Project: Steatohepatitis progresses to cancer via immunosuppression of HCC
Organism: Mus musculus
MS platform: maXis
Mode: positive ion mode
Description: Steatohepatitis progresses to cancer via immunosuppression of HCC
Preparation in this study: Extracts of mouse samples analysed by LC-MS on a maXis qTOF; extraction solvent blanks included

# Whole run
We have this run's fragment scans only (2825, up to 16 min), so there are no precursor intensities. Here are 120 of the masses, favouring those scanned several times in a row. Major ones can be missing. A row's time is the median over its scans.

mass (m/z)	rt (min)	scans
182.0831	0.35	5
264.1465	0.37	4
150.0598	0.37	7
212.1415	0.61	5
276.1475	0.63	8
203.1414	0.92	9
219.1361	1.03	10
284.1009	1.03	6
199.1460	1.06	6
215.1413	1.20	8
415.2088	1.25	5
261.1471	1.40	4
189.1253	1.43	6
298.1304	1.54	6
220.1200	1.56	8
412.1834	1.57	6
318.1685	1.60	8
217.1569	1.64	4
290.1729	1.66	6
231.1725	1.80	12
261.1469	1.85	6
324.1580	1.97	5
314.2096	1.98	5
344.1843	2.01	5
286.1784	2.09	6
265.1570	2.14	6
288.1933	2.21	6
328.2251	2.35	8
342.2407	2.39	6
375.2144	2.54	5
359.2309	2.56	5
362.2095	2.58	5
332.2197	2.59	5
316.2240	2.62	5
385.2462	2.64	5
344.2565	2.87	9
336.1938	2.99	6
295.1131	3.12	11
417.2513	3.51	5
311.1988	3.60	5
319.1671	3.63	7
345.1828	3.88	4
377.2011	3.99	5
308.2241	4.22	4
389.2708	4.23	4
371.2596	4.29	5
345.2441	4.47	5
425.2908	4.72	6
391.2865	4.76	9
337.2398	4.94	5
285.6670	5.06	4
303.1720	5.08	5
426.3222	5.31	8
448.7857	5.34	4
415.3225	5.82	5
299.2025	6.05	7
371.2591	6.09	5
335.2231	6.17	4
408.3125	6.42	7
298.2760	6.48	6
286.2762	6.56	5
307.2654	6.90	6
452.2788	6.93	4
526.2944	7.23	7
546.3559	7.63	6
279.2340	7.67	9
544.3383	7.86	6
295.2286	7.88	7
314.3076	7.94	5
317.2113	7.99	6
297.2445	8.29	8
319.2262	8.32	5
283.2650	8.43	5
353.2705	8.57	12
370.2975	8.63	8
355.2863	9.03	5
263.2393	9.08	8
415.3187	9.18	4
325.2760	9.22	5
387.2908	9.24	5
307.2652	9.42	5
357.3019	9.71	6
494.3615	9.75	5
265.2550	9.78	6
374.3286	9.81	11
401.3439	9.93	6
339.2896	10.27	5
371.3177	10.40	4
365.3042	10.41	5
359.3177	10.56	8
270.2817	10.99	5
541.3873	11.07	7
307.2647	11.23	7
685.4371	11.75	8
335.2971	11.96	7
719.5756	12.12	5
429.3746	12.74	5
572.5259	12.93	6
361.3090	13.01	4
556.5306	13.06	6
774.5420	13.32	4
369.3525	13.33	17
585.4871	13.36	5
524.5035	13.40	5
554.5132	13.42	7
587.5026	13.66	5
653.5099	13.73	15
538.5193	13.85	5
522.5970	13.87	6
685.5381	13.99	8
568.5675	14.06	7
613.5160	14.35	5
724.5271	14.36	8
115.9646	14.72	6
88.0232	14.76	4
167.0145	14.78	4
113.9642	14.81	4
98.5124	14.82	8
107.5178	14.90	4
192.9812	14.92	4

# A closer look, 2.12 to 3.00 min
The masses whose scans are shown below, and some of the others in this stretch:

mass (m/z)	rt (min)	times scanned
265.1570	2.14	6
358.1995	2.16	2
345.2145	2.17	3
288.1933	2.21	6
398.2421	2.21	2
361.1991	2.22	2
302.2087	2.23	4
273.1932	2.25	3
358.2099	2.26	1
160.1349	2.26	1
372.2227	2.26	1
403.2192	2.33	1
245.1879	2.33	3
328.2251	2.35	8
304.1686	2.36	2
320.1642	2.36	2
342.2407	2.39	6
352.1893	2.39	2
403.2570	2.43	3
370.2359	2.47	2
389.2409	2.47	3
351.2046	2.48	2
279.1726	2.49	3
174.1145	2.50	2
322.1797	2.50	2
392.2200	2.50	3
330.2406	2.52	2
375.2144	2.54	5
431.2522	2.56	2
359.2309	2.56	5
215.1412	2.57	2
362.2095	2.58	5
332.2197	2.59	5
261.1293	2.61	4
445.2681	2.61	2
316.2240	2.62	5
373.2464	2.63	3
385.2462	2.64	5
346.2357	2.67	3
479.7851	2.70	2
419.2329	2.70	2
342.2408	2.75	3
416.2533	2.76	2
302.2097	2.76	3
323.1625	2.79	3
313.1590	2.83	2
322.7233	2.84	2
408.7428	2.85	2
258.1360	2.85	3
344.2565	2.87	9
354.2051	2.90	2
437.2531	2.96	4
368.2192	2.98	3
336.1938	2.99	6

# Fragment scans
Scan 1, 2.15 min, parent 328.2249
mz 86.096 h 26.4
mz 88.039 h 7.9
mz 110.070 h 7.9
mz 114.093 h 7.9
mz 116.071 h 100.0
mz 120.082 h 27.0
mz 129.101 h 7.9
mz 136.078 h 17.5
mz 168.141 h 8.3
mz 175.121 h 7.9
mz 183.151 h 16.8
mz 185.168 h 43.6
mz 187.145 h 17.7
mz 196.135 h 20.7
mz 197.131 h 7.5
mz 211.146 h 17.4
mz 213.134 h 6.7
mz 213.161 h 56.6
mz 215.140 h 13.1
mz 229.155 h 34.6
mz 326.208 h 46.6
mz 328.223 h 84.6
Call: [M+H]+ of C16H29N3O4; a weak lead is Ile-Val-Pro, CCC(C)C(N)C(=O)NC(C(=O)N1CCCC1C(=O)O)C(C)C or something close to it. Estimated probability 0.50.
Chance of each structure for C16H29N3O4 [M+H]+: Leu-Val-Pro, CC(C)CC(N)C(=O)NC(C(=O)N1CCCC1C(=O)O)C(C)C: 6%; Ile-Val-Pro, CCC(C)C(N)C(=O)NC(C(=O)N1CCCC1C(=O)O)C(C)C: 6%; other: 88%
Assigned peaks: 86.096: C5H12N+; 88.039: C3H6NO2+; 110.070: C5H8N3+; 114.093: C6H12NO+; 116.071: C5H10NO2+; 120.082: C8H10N+; 129.101: C6H13N2O+; 136.078: C8H10NO+; 168.141: C10H18NO+; 183.151: C10H19N2O+; 185.168: C10H21N2O+; 187.145: C9H19N2O2+; 196.135: C11H18NO2+; 197.131: C10H17N2O2+; 211.146: C11H19N2O2+; 213.161: C11H21N2O2+; 215.140: C10H19N2O3+; 229.155: C11H21N2O3+ loss of C5H9NO; 328.223: C16H30N3O4+ (precursor)

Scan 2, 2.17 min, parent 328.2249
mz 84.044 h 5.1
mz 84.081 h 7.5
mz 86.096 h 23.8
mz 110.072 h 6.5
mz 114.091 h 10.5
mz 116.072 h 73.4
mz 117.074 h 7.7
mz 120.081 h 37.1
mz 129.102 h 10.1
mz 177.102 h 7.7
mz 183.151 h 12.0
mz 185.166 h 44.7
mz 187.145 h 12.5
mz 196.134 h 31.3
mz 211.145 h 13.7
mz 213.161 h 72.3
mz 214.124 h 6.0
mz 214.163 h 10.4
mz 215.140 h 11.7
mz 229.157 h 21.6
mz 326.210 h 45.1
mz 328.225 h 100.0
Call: [M+H]+ of C16H29N3O4; a weak lead is Ile-Val-Pro, CCC(C)C(N)C(=O)NC(C(=O)N1CCCC1C(=O)O)C(C)C or something close to it. Estimated probability 0.51.
Chance of each structure for C16H29N3O4 [M+H]+: Leu-Val-Pro, CC(C)CC(N)C(=O)NC(C(=O)N1CCCC1C(=O)O)C(C)C: 6%; Ile-Val-Pro, CCC(C)C(N)C(=O)NC(C(=O)N1CCCC1C(=O)O)C(C)C: 6%; other: 88%
Assigned peaks: 84.044: C4H6NO+; 84.081: C5H10N+; 86.096: C5H12N+; 110.072: C5H8N3+; 114.091: C6H12NO+; 116.072: C5H10NO2+; 120.081: C8H10N+; 129.102: C6H13N2O+; 177.102: C10H13N2O+; 183.151: C10H19N2O+; 185.166: C10H21N2O+; 187.145: C9H19N2O2+; 196.134: C11H18NO2+; 211.145: C11H19N2O2+; 213.161: C11H21N2O2+; 214.124: C14H16NO+; 215.140: C10H19N2O3+; 229.157: C11H21N2O3+ loss of C5H9NO; 328.225: C16H30N3O4+ (precursor)

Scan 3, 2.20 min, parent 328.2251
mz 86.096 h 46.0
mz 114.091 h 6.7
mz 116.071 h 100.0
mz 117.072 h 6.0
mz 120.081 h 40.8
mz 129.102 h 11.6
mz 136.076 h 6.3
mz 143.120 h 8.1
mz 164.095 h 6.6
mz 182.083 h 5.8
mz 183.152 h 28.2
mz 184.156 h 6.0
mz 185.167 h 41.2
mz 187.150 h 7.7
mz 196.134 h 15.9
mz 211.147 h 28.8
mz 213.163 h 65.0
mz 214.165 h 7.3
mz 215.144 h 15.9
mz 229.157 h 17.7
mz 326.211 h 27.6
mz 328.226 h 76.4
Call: [M+H]+ of C16H29N3O4; a weak lead is Ile-Val-Pro, CCC(C)C(N)C(=O)NC(C(=O)N1CCCC1C(=O)O)C(C)C or something close to it. Estimated probability 0.50.
Chance of each structure for C16H29N3O4 [M+H]+: Leu-Val-Pro, CC(C)CC(N)C(=O)NC(C(=O)N1CCCC1C(=O)O)C(C)C: 6%; Ile-Val-Pro, CCC(C)C(N)C(=O)NC(C(=O)N1CCCC1C(=O)O)C(C)C: 6%; other: 88%
Assigned peaks: 86.096: C5H12N+; 114.091: C6H12NO+; 116.071: C5H10NO2+; 120.081: C8H10N+; 129.102: C6H13N2O+; 136.076: C8H10NO+; 143.120: C7H15N2O+; 182.083: C9H12NO3+; 183.152: C10H19N2O+; 185.167: C10H21N2O+; 187.150: C14H19+; 196.134: C11H18NO2+; 211.147: C11H19N2O2+; 213.163: C11H21N2O2+; 215.144: C15H19O+; 229.157: C11H21N2O3+ loss of C5H9NO; 328.226: C16H30N3O4+ (precursor)

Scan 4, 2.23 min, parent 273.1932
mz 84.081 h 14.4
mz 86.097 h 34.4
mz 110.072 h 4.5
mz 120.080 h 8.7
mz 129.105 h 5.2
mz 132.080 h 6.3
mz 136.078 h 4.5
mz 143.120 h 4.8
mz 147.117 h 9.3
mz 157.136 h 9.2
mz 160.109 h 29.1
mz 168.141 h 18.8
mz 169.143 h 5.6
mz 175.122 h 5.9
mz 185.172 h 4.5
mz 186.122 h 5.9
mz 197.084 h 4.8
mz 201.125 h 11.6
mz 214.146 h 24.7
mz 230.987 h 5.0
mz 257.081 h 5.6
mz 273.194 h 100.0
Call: Ion C12H25N4O3+, likely [M+H]+ of C12H24N4O3; structure open. A better scan would help confirm this. Estimated probability 0.93.
Chance of each structure for C12H24N4O3 [M+H]+: CCC(C)C(NC(=O)CCCCNC(=N)N)C(=O)O (in silico): 11%; CC(C)CC(NC(=O)CCCCNC(=N)N)C(=O)O (in silico): 7%; other: 82%
Assigned peaks: 84.081: C5H10N+; 86.097: C5H12N+; 110.072: C5H8N3+; 120.080: C8H10N+; 129.105: C6H13N2O+; 132.080: C9H10N+; 136.078: C8H10NO+; 143.120: C7H15N2O+; 157.136: C8H17N2O+; 160.109: C6H14N3O2+; 168.141: C10H18NO+; 201.125: C9H17N2O3+ loss of C3H8N2; 214.146: C11H20NO3+ loss of CH5N3; 273.194: C12H25N4O3+ (precursor)

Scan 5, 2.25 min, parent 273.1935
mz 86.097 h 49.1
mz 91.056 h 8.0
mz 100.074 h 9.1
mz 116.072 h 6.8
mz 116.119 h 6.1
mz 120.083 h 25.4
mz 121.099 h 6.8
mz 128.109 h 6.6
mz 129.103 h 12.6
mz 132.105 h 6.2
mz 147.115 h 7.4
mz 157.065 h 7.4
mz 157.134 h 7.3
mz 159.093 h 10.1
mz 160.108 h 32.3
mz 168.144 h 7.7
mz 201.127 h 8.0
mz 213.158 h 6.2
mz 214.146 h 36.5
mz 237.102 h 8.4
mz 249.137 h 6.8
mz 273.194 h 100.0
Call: Ion C12H25N4O3+, likely [M+H]+ of C12H24N4O3; structure open. A better scan would help confirm this. Estimated probability 0.92.
Chance of each structure for C12H24N4O3 [M+H]+: CCC(C)C(NC(=O)CCCCNC(=N)N)C(=O)O (in silico): 11%; CC(C)CC(NC(=O)CCCCNC(=N)N)C(=O)O (in silico): 7%; other: 82%
Assigned peaks: 86.097: C5H12N+; 91.056: C7H7+; 116.072: C5H10NO2+; 116.119: C5H14N3+; 120.083: C8H10N+; 121.099: C4H13N2O2+; 128.109: C7H14NO+; 129.103: C6H13N2O+; 147.115: C6H15N2O2+; 157.134: C8H17N2O+; 159.093: C10H11N2+; 160.108: C6H14N3O2+; 214.146: C11H20NO3+ loss of CH5N3; 273.194: C12H25N4O3+ (precursor)

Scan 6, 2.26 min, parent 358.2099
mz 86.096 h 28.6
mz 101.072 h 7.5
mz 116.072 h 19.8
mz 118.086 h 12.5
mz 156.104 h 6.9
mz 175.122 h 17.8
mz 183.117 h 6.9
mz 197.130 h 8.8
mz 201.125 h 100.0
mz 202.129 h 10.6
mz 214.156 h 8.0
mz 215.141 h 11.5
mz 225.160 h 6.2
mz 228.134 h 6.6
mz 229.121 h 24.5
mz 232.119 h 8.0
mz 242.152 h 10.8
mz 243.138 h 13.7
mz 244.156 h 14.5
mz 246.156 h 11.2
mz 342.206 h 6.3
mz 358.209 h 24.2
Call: Low-mass fragments fit 118.086 C5H12NO2+, 116.072 C5H10NO2+, 101.072 C4H9N2O+, 86.096 C5H12N+. Commonly read as 86.096 (leucine or isoleucine immonium), though other structures fit. No formula scored well. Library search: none.

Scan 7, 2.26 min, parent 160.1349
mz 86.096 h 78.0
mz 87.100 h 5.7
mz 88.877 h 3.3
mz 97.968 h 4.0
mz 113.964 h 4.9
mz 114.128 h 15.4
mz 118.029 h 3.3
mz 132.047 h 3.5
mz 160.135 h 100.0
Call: Ion formula C8H18NO2+; adduct and structure open. Estimated probability 1.00.
Assigned peaks: 86.096: C5H12N+ loss of C3H6O2; 114.128: C7H16N+ loss of CH2O2; 160.135: C8H18NO2+ (precursor)

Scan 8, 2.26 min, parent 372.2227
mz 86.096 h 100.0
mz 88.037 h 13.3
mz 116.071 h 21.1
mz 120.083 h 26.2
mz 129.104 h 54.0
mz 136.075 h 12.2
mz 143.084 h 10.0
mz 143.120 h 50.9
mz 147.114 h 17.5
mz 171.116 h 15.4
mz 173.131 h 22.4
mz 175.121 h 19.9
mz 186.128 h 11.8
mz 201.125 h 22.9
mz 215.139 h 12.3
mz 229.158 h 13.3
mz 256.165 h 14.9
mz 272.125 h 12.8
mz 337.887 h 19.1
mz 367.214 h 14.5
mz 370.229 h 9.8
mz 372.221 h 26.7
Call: Low-mass fragments fit 116.071 C5H10NO2+, 86.096 C5H12N+. Commonly read as 86.096 (leucine or isoleucine immonium), though other structures fit. No formula scored well. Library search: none.

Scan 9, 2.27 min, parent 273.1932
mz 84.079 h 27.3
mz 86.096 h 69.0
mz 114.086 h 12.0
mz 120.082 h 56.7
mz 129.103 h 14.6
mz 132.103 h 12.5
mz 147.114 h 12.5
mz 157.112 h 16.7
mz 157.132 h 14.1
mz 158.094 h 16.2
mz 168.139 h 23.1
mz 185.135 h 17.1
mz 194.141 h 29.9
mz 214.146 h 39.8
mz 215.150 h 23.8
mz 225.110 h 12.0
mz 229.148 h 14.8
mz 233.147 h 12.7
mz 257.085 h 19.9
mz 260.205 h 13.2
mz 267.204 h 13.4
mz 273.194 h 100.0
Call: Ion C12H25N4O3+, likely [M+H]+ of C12H24N4O3; structure open. Estimated probability 0.91. Likely class: Carboxylic acids and derivatives. A better scan would help confirm this.
Chance of each structure for C12H24N4O3 [M+H]+: CCC(C)C(NC(=O)CCCCNC(=N)N)C(=O)O (in silico): 11%; CC(C)CC(NC(=O)CCCCNC(=N)N)C(=O)O (in silico): 7%; other: 82%
Assigned peaks: 86.096: C5H12N+; 120.082: C8H10N+; 129.103: C6H13N2O+; 132.103: C6H14NO2+; 147.114: C6H15N2O2+; 158.094: C6H12N3O2+; 168.139: C10H18NO+; 214.146: C11H20NO3+ loss of CH5N3; 215.150: C9H19N4O2+ loss of C3H6O; 273.194: C12H25N4O3+ (precursor)

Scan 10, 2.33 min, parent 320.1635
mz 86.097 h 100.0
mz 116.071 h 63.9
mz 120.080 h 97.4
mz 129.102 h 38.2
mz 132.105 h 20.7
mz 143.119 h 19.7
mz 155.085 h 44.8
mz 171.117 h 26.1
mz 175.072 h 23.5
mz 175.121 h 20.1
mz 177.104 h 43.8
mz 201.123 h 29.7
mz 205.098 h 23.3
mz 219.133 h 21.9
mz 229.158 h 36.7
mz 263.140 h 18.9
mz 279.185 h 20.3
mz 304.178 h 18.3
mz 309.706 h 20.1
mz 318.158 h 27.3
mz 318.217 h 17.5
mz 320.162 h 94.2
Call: Ion C16H22N3O4+, likely [M+H]+ of C16H21N3O4; structure open. A better scan would help confirm this. Estimated probability 0.75.
Chance of each structure for C16H21N3O4 [M+H]+: Gly-Phe-Pro, NCC(=O)NC(Cc1ccccc1)C(=O)N1CCCC1C(=O)O: 7%; Gly-Pro-Phe, NCC(=O)N1CCCC1C(=O)NC(Cc1ccccc1)C(=O)O: 7%; other: 86%
Assigned peaks: 86.097: C5H12N+; 116.071: C5H10NO2+; 120.080: C8H10N+; 129.102: C6H13N2O+; 143.119: C7H15N2O+; 155.085: C12H11+; 171.117: C13H15+; 175.072: C6H11N2O4+; 177.104: C10H13N2O+; 201.123: C9H17N2O3+; 205.098: C11H13N2O2+; 263.140: C14H19N2O3+ loss of C2H3NO; 320.162: C16H22N3O4+ (precursor)

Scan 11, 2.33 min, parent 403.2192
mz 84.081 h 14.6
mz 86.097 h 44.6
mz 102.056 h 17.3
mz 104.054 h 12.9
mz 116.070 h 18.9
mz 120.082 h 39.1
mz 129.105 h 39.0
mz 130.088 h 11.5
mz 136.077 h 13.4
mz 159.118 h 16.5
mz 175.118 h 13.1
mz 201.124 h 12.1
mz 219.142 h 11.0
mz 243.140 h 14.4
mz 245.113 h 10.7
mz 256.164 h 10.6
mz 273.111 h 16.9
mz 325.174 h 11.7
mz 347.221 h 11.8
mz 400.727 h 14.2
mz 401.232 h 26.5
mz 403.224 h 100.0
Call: Neutral losses: C6H6 to 325.174. Low-mass fragments fit 129.105 C6H13N2O+, 116.070 C5H10NO2+, 102.056 C4H8NO2+, 86.097 C5H12N+, 84.081 C5H10N+. Commonly read as 86.097 (leucine or isoleucine immonium), 84.081 (lysine or pipecolate immonium), though other structures fit. No formula scored well. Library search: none.

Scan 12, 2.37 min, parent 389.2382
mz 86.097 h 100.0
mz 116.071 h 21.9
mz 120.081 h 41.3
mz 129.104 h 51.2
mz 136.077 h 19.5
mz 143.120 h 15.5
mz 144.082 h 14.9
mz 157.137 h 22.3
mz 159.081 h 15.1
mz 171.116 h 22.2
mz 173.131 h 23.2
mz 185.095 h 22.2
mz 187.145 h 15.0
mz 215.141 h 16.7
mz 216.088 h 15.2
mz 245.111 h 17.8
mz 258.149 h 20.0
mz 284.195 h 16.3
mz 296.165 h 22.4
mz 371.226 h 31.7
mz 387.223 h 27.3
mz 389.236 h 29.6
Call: Ion C17H33N4O6+, likely [M+H]+ of C17H32N4O6; structure open. Estimated probability 0.85. Likely class: Polypeptides. A better scan would help confirm this.
Assigned peaks: 86.097: C5H12N+; 116.071: C5H10NO2+; 120.081: C8H10N+; 129.104: C6H13N2O+; 136.077: C8H10NO+; 143.120: C7H15N2O+; 144.082: C10H10N+; 159.081: C11H11O+; 171.116: C13H15+; 173.131: C8H17N2O2+; 185.095: C8H13N2O3+; 187.145: C9H19N2O2+; 215.141: C10H19N2O3+; 216.088: C9H14NO5+; 284.195: C14H26N3O3+; 296.165: C14H22N3O4+

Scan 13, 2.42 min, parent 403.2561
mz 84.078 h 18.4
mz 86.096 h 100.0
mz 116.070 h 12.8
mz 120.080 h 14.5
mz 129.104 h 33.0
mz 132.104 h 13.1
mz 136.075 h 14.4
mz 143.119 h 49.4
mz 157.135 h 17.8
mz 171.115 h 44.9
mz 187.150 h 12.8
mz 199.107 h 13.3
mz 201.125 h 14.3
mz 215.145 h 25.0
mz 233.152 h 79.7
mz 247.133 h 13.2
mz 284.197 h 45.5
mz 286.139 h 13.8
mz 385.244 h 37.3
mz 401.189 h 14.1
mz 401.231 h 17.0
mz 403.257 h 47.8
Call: Ion C18H35N4O6+, likely [M+H]+ of C18H34N4O6; structure open. Estimated probability 0.95.
Assigned peaks: 86.096: C5H12N+; 120.080: C8H10N+; 129.104: C6H13N2O+; 132.104: C6H14NO2+; 136.075: C8H10NO+; 143.119: C7H15N2O+; 157.135: C8H17N2O+; 171.115: C8H15N2O2+; 187.150: C14H19+; 201.125: C9H17N2O3+; 215.145: C15H19O+; 284.197: C14H26N3O3+; 286.139: C12H20N3O5+; 385.244: C18H33N4O5+ loss of H2O; 403.257: C18H35N4O6+ (precursor)

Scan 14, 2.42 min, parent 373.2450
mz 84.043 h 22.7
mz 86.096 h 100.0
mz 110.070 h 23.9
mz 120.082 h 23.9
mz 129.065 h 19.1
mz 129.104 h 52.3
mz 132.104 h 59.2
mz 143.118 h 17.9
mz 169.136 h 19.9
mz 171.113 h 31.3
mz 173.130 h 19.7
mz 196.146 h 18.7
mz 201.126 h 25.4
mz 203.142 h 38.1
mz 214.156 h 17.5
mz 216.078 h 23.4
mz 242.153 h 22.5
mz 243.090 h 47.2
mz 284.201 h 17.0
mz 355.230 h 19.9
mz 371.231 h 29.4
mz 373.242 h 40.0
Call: Ion C17H33N4O5+, likely [M+H]+ of C17H32N4O5; structure open. Estimated probability 0.95.
Assigned peaks: 86.096: C5H12N+; 110.070: C5H8N3+; 120.082: C8H10N+; 129.065: C5H9N2O2+; 129.104: C6H13N2O+; 132.104: C6H14NO2+; 143.118: C7H15N2O+; 169.136: C9H17N2O+; 171.113: C8H15N2O2+; 173.130: C8H17N2O2+; 196.146: C10H18N3O+; 201.126: C9H17N2O3+; 203.142: C9H19N2O3+; 214.156: C10H20N3O2+; 373.242: C17H33N4O5+ (precursor)

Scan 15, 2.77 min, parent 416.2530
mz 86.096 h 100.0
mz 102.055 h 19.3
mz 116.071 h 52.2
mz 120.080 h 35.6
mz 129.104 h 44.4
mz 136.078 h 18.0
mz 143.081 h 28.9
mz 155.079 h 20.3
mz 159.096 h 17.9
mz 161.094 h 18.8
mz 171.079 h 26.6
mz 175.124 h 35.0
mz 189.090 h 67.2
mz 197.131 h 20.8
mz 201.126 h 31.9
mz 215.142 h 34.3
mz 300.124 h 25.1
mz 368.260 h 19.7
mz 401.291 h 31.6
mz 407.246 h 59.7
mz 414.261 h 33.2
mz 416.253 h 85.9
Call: Low-mass fragments fit 116.071 C5H10NO2+, 102.055 C4H8NO2+, 86.096 C5H12N+. Commonly read as 86.096 (leucine or isoleucine immonium), though other structures fit. No formula scored well. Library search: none.

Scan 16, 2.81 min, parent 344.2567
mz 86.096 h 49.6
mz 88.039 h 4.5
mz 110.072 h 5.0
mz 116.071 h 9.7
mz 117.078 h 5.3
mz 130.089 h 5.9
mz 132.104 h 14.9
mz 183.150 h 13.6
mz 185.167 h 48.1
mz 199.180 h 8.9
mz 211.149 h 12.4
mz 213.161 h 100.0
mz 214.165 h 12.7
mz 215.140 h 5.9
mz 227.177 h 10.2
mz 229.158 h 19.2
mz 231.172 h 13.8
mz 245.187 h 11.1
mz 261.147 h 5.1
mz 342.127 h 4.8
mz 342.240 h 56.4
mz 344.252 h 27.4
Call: [M+H]+ of C17H33N3O4; a weak lead is Ile-Val-Leu, CCC(C)C(N)C(=O)NC(C(=O)NC(CC(C)C)C(=O)O)C(C)C or something close to it. Estimated probability 0.50.
Assigned peaks: 86.096: C5H12N+; 88.039: C3H6NO2+; 110.072: C5H8N3+; 116.071: C5H10NO2+; 132.104: C6H14NO2+; 183.150: C10H19N2O+; 185.167: C10H21N2O+; 199.180: C11H23N2O+; 211.149: C16H19+; 213.161: C11H21N2O2+; 215.140: C10H19N2O3+; 227.177: C12H23N2O2+; 231.172: C11H23N2O3+; 245.187: C12H25N2O3+ loss of C5H9NO

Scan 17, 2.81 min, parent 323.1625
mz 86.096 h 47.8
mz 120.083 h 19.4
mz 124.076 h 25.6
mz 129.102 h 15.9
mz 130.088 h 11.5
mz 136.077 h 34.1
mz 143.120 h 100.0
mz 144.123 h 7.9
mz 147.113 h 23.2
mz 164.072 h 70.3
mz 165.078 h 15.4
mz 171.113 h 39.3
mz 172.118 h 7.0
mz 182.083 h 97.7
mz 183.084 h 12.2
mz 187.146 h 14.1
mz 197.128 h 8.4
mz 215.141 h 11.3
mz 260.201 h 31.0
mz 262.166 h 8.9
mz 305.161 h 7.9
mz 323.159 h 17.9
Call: Best ion formula, uncertain: C16H23N2O5+. Estimated probability 0.63.
Assigned peaks: 86.096: C5H12N+; 120.083: C8H10N+; 124.076: C7H10NO+; 129.102: C6H13N2O+; 130.088: C6H12NO2+; 136.077: C8H10NO+; 143.120: C7H15N2O+; 147.113: C6H15N2O2+; 164.072: C9H10NO2+; 165.078: C6H13O5+; 171.113: C8H15N2O2+; 182.083: C9H12NO3+; 187.146: C9H19N2O2+; 197.128: C10H17N2O2+; 215.141: C10H19N2O3+; 323.159: C16H23N2O5+ (precursor)

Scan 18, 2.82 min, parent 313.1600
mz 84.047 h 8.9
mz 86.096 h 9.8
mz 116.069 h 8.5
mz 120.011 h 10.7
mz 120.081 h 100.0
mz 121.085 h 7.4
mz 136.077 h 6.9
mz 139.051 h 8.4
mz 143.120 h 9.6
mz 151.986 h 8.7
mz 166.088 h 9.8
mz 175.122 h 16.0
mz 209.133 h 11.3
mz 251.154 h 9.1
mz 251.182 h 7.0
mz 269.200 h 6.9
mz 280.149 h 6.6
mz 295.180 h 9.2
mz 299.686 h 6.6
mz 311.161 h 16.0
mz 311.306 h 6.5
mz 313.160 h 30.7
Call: Low-mass fragments fit 143.120 C7H15N2O+, 86.096 C5H12N+, 84.047 C4H6NO+. No formula scored well. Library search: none.

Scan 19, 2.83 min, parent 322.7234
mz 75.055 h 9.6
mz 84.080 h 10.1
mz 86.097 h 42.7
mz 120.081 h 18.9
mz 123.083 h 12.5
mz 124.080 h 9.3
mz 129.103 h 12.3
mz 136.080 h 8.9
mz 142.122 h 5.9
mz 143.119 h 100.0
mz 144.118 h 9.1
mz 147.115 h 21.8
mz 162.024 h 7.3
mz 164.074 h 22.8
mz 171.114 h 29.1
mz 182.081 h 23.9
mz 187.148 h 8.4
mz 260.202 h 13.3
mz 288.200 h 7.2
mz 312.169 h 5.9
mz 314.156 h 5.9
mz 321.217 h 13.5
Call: Low-mass fragments fit 86.097 C5H12N+, 84.080 C5H10N+, 75.055 C2H7N2O+. Commonly read as 86.097 (leucine or isoleucine immonium), though other structures fit. No formula scored well. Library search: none.

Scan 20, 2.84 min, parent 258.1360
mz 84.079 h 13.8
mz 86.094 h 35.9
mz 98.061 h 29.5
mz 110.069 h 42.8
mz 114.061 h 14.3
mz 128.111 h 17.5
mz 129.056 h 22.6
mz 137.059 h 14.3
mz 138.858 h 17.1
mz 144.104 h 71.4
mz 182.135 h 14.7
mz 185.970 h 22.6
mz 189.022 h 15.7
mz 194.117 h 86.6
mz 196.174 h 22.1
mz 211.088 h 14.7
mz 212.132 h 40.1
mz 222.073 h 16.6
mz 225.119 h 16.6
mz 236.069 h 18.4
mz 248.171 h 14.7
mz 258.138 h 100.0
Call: Best ion formula, uncertain: C12H20NO5+. A better scan would help confirm this.

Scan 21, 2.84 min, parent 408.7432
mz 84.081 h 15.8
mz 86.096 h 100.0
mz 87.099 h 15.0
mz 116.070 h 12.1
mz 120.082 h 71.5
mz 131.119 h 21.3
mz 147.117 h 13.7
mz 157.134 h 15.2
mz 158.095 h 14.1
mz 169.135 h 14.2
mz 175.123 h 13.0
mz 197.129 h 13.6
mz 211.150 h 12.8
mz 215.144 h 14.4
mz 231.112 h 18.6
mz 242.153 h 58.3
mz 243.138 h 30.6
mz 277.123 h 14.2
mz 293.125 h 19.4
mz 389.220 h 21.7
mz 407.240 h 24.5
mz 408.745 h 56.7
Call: Low-mass fragments fit 116.070 C5H10NO2+, 86.096 C5H12N+, 84.081 C5H10N+. Commonly read as 86.096 (leucine or isoleucine immonium), 84.081 (lysine or pipecolate immonium), though other structures fit. No formula scored well. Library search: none.

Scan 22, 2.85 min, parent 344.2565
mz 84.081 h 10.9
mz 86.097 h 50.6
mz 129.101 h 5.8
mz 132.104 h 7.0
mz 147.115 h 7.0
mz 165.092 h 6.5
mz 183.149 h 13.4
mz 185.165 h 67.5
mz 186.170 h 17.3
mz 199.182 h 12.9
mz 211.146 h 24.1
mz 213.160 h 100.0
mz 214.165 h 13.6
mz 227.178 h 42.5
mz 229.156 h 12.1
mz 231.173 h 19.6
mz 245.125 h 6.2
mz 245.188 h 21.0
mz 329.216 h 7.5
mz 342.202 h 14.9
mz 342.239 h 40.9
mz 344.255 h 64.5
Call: [M+H]+ of C17H33N3O4; a weak lead is Ile-Val-Leu, CCC(C)C(N)C(=O)NC(C(=O)NC(CC(C)C)C(=O)O)C(C)C or something close to it. Estimated probability 0.50.
Assigned peaks: 84.081: C5H10N+; 86.097: C5H12N+; 132.104: C6H14NO2+; 147.115: C6H15N2O2+; 165.092: C10H13O2+; 183.149: C10H19N2O+; 185.165: C10H21N2O+; 199.182: C11H23N2O+; 211.146: C11H19N2O2+; 213.160: C11H21N2O2+; 227.178: C12H23N2O2+; 229.156: C11H21N2O3+; 245.188: C12H25N2O3+ loss of C5H9NO; 344.255: C17H34N3O4+ (precursor)

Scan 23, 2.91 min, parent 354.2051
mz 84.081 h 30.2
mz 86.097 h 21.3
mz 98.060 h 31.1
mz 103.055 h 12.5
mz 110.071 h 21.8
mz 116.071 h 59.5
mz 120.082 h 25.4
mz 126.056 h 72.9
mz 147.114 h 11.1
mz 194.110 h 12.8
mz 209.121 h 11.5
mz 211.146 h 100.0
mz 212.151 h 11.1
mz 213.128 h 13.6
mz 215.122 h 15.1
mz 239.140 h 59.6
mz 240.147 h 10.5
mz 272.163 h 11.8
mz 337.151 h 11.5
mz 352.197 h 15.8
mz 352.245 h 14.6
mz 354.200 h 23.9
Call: Ion C17H28N3O5+, likely [M+H]+ of C17H27N3O5; structure open. A better scan would help confirm this. Estimated probability 0.74.
Assigned peaks: 84.081: C5H10N+; 86.097: C5H12N+; 98.060: C5H8NO+; 103.055: C8H7+; 110.071: C5H8N3+; 116.071: C5H10NO2+; 120.082: C8H10N+; 126.056: C6H8NO2+; 147.114: C6H15N2O2+; 211.146: C11H19N2O2+; 213.128: C15H17O+; 239.140: C12H19N2O3+

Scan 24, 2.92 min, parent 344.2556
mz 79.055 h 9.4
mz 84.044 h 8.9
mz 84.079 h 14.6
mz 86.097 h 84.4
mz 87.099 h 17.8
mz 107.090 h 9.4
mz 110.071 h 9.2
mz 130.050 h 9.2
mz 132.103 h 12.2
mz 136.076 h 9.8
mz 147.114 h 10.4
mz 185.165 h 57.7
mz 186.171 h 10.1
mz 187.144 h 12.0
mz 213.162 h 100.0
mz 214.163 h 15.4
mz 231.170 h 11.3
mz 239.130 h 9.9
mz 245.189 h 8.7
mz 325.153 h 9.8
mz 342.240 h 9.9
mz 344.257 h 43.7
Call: Best ion formula, uncertain: C17H34N3O4+. Estimated probability 0.59.
Chance of each structure for C17H33N3O4 [M+H]+: Ile-Val-Ile, CCC(C)C(N)C(=O)NC(C(=O)NC(C(=O)O)C(C)CC)C(C)C: 14%; Val-Ile-Ile, CCC(C)C(NC(=O)C(NC(=O)C(N)C(C)C)C(C)CC)C(=O)O: 4%; Leu-Val-Ile, CCC(C)C(NC(=O)C(NC(=O)C(N)CC(C)C)C(C)C)C(=O)O: 4%; Leu-Val-Leu, CC(C)CC(N)C(=O)NC(C(=O)NC(CC(C)C)C(=O)O)C(C)C: 4%; Val-Ile-Leu, CCC(C)C(NC(=O)C(N)C(C)C)C(=O)NC(CC(C)C)C(=O)O: 4%; other: 70%
Assigned peaks: 79.055: C6H7+; 84.044: C4H6NO+; 84.079: C5H10N+; 86.097: C5H12N+; 110.071: C5H8N3+; 130.050: C5H8NO3+; 132.103: C6H14NO2+; 136.076: C8H10NO+; 147.114: C6H15N2O2+; 185.165: C10H21N2O+; 187.144: C9H19N2O2+; 213.162: C11H21N2O2+; 231.170: C11H23N2O3+; 245.189: C12H25N2O3+ loss of C5H9NO; 344.257: C17H34N3O4+ (precursor)

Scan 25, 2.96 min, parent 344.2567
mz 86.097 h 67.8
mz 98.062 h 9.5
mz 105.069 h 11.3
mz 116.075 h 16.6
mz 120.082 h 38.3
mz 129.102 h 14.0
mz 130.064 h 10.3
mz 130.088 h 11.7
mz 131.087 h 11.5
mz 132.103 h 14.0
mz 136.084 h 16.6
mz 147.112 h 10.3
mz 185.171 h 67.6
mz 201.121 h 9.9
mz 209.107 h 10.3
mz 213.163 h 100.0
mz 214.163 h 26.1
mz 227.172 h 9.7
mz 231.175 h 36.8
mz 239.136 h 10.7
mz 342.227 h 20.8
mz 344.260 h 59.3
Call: Ion C17H34N3O4+, likely [M+H]+ of C17H33N3O4; structure open. A better scan would help confirm this. Estimated probability 0.71.
Chance of each structure for C17H33N3O4 [M+H]+: Val-Ile-Ile, CCC(C)C(NC(=O)C(NC(=O)C(N)C(C)C)C(C)CC)C(=O)O: 25%; Val-Ile-Leu, CCC(C)C(NC(=O)C(N)C(C)C)C(=O)NC(CC(C)C)C(=O)O: 5%; Ile-Val-Ile, CCC(C)C(N)C(=O)NC(C(=O)NC(C(=O)O)C(C)CC)C(C)C: 3%; Ile-Val-Leu, CCC(C)C(N)C(=O)NC(C(=O)NC(CC(C)C)C(=O)O)C(C)C: 3%; Leu-Val-Ile, CCC(C)C(NC(=O)C(NC(=O)C(N)CC(C)C)C(C)C)C(=O)O: 3%; other: 61%
Assigned peaks: 86.097: C5H12N+; 98.062: C5H8NO+; 105.069: C8H9+; 120.082: C8H10N+; 129.102: C6H13N2O+; 130.088: C6H12NO2+; 131.087: C10H11+; 132.103: C6H14NO2+; 231.175: C16H23O+; 344.260: C17H34N3O4+ (precursor)

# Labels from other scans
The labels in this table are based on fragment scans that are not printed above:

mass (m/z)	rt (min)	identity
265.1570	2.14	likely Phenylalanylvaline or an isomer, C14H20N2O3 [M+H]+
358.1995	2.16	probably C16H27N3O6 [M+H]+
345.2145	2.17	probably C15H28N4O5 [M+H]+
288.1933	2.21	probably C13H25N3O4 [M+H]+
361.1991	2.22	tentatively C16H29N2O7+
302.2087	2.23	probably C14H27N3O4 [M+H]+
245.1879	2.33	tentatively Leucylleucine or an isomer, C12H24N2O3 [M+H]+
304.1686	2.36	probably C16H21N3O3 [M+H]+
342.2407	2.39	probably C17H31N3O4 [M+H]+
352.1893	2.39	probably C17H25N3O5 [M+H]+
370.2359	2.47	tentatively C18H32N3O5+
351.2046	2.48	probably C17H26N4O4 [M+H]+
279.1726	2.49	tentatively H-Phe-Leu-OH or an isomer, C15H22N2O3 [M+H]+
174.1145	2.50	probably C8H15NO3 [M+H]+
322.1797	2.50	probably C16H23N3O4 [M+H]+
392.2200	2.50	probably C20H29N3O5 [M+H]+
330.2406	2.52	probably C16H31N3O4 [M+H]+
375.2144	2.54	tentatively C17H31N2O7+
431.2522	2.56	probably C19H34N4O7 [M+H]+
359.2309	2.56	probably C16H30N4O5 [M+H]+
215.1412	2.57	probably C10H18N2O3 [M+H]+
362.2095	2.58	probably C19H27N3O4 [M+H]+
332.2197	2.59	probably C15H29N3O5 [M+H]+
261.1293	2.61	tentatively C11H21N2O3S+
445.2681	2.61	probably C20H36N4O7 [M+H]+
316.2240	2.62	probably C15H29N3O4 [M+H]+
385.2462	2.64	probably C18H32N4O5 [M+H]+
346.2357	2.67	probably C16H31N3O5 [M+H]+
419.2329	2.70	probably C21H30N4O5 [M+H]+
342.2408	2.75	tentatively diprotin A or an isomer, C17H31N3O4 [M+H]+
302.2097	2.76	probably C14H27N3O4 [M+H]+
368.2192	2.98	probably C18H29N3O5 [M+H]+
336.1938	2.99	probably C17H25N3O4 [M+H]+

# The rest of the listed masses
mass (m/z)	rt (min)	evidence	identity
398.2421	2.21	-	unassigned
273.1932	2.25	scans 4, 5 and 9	probably C12H24N4O3 [M+H]+
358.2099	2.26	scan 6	unassigned
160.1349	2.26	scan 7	C8H18NO2+
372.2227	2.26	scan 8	unassigned
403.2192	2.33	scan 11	unassigned
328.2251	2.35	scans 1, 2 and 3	tentatively Ile-Val-Pro or an isomer, C16H29N3O4 [M+H]+
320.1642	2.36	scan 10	probably C16H21N3O4 [M+H]+
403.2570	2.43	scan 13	probably C18H34N4O6 [M+H]+
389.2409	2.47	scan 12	probably C17H32N4O6 [M+H]+
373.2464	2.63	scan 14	probably C17H32N4O5 [M+H]+
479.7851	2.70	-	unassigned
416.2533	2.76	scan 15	unassigned
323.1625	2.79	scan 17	tentatively C16H23N2O5+
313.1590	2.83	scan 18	unassigned
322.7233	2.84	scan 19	unassigned
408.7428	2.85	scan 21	unassigned
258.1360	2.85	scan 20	tentatively C12H20NO5+
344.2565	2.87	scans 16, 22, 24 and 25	tentatively Ile-Val-Leu or an isomer, C17H33N3O4 [M+H]+
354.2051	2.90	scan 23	probably C17H27N3O5 [M+H]+
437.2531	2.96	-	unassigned